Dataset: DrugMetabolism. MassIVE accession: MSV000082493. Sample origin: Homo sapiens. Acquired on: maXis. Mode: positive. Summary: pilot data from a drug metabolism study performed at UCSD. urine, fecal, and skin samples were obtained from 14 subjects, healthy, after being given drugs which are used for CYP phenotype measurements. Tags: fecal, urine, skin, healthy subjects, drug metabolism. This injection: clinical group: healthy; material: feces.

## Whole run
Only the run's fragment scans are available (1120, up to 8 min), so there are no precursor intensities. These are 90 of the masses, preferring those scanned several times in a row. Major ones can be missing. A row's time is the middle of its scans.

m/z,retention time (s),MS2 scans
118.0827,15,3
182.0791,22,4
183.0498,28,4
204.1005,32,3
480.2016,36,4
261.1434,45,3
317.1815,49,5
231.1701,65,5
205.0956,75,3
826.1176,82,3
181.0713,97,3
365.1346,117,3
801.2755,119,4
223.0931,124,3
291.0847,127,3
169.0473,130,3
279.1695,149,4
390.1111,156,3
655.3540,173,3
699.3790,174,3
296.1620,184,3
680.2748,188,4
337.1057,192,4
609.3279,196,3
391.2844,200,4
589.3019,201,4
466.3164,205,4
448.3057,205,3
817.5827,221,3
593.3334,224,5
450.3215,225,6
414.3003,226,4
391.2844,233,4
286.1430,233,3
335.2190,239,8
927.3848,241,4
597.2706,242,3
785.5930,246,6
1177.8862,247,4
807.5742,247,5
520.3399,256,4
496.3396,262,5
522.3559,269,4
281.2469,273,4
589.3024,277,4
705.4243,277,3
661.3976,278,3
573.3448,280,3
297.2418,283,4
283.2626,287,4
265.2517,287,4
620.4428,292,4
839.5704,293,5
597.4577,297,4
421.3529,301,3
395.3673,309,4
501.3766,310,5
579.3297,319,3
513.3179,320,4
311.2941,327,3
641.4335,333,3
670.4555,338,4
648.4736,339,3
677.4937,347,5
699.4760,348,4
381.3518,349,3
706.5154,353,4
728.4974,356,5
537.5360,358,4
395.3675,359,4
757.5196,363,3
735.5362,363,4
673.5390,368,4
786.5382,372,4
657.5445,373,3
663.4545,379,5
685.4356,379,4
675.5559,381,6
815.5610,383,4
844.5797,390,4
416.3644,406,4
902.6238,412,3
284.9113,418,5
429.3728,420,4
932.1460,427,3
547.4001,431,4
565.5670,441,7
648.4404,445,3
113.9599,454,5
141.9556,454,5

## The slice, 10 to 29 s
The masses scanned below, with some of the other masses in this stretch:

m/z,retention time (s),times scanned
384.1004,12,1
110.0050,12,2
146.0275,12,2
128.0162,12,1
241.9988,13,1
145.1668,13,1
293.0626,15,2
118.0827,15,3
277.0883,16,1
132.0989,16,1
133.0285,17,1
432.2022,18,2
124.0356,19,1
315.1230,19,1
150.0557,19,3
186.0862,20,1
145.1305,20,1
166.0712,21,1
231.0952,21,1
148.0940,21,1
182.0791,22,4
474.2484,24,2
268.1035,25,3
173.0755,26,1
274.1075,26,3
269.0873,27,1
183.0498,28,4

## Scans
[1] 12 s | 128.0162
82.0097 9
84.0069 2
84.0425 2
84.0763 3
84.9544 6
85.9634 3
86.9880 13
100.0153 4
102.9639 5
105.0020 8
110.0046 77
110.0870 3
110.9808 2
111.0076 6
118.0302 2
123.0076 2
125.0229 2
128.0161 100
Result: [M+H]+ of C5H5NOS; best candidate, uncertain: Pyrithione, On1ccccc1=S. Class: Pyridines and derivatives.
Annotated peaks: 128.0161 C5H6NOS+ (precursor) | 110.0046 C5H4NS+
Ranked candidates for C5H5NOS [M+H]+: 0.65 Pyrithione, On1ccccc1=S | 0.35 other

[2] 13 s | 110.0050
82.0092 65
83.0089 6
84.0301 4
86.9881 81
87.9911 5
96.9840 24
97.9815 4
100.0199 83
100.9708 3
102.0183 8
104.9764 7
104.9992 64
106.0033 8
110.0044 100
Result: Comes out with scan 1, and the two masses fit one molecule, C5H5NOS, as [M+H]+ there and [M+H-H2O]+ here. From this scan alone: Neutral losses: CO to 82.0092.

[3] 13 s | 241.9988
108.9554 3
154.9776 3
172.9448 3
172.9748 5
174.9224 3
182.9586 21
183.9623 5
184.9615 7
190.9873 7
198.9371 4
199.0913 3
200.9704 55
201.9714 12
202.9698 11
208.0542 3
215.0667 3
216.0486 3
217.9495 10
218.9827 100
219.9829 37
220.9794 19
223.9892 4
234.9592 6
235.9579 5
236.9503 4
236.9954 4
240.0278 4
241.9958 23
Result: Likely inorganic or metal-containing ion.

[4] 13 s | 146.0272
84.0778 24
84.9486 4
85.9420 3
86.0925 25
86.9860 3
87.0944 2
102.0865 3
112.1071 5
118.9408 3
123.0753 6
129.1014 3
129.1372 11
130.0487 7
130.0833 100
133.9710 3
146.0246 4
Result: Likely inorganic or metal-containing ion. A better scan would help confirm this.

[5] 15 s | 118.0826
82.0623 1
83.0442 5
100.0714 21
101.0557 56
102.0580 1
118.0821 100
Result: Neutral losses: NH3 to 101.0557, H2O to 100.0714.

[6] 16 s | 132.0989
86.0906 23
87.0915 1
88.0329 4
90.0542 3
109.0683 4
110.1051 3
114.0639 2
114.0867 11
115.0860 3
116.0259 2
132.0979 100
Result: Neutral losses: H2O to 114.0867.

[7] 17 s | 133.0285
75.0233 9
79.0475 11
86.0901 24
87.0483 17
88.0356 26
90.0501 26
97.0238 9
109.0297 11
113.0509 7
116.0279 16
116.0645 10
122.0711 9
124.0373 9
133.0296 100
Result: Ion formula probably C8H5O2+. This ion alone may not settle the call.

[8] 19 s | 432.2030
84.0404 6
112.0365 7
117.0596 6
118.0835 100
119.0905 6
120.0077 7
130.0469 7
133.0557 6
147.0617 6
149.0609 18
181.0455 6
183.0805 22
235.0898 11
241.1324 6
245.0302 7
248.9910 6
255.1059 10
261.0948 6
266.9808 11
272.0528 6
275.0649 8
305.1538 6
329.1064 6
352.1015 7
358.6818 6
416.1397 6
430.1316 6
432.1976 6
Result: Ion formula probably C23H30NO7+. A better scan would help confirm this.

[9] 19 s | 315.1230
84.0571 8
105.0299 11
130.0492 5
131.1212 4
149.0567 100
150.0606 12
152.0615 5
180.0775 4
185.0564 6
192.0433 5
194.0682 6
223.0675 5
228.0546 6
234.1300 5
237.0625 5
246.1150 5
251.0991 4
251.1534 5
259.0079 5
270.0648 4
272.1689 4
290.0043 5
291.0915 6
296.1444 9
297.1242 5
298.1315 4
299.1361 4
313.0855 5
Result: Ion formula probably C18H19O5+. A better scan would help confirm this. Much of the strong signal is not assigned to this ion.

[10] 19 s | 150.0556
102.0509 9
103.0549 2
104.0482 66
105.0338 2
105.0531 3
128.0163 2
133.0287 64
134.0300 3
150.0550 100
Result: Neutral losses: NH3 to 133.0287, CH4S to 102.0509.

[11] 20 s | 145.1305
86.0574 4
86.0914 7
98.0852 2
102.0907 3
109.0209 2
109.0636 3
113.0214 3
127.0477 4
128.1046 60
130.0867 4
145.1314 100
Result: Neutral losses: NH3 to 128.1046.

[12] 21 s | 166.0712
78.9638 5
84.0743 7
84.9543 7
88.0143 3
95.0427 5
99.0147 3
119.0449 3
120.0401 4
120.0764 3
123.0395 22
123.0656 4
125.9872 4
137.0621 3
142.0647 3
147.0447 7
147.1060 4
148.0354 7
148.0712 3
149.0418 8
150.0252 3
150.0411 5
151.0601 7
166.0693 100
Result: Ion formula probably C5H12NO5+. This ion alone may not settle the call.

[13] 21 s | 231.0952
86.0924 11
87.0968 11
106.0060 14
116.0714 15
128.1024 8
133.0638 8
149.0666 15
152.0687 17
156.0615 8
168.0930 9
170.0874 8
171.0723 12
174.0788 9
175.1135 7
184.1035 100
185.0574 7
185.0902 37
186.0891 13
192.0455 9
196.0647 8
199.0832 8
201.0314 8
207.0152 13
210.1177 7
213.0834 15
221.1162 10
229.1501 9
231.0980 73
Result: Neutral losses: H2O to 213.0834, CH2O2 to 185.0902, C2H4O2 to 171.0723.

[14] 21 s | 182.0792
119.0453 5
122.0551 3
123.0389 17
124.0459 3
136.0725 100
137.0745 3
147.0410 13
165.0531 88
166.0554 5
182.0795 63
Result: Neutral losses: NH3 to 165.0531, H2O + NH3 to 147.0410, CH2O2 to 136.0725.

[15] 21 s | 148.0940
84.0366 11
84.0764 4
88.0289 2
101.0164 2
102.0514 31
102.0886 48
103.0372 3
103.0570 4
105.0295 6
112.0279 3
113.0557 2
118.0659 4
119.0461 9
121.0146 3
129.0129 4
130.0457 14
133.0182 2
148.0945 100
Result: Neutral losses: CH2O2 to 102.0886, C2H6O to 102.0514.

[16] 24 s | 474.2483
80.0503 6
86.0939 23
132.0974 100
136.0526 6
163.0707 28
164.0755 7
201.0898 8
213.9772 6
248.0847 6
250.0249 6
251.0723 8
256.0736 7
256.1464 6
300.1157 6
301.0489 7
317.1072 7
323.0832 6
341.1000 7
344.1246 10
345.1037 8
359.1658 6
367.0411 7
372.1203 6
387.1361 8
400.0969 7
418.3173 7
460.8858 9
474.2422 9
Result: Ion formula probably C26H36NO7+. Much of the strong signal is not assigned to this ion.

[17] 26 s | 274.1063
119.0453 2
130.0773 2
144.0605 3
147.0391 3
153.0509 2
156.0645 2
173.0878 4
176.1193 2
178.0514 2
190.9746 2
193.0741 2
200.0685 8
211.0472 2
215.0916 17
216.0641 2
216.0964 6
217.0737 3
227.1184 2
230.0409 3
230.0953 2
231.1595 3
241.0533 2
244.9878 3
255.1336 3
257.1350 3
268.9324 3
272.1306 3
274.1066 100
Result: Low-mass fragments fit 156.0645 C7H10NO3+.

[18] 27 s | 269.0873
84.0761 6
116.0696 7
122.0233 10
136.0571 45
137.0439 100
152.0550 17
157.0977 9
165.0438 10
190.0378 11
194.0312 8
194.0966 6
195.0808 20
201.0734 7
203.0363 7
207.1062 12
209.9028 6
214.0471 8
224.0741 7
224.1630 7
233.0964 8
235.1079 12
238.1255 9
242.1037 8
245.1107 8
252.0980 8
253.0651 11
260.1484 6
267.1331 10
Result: Likely Inosine, O=c1nc[nH]c2c1ncn2C1OC(CO)C(O)C1O (C10H12N4O5, [M+H]+). A better scan would help confirm this.
Annotated peaks: 152.0550 C4H10NO5+ | 137.0439 C4H9O5+ | 122.0233 C6H4NO2+ | 116.0696 C5H10NO2+
Ranked candidates for C10H12N4O5 [M+H]+: 0.83 Inosine, O=c1nc[nH]c2c1ncn2C1OC(CO)C(O)C1O | 0.17 other

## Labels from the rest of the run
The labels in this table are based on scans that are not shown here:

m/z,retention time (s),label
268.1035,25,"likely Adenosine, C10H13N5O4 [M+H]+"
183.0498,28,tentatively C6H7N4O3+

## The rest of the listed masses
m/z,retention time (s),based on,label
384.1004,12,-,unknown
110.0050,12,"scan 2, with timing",probably [M+H-H2O]+ of the molecule that gives 128.0162 (tentatively Pyrithione)
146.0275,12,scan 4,probably an inorganic or metal-containing ion
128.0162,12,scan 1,"tentatively Pyrithione, C5H5NOS [M+H]+"
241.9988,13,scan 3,probably an inorganic or metal-containing ion
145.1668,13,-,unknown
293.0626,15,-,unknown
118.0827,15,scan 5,unknown
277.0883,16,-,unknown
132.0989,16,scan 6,unknown
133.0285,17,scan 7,tentatively C8H5O2+
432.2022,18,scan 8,tentatively C23H30NO7+
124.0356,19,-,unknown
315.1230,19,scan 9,tentatively C18H19O5+ (the spectrum may be mixed)
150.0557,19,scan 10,unknown
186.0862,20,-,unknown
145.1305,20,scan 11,unknown
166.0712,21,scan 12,tentatively C5H12NO5+
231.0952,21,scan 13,unknown
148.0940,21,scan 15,unknown
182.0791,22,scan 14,unknown
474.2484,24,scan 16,tentatively C26H36NO7+ (the spectrum may be mixed)
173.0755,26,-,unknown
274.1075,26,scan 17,unknown
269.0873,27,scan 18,"likely Inosine, C10H12N4O5 [M+H]+"

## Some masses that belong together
- At 12 s, 2 masses probably come from one molecule, tentatively Pyrithione (C5H5NOS): 128.0162 [M+H]+ and 110.0050 [M+H-H2O]+.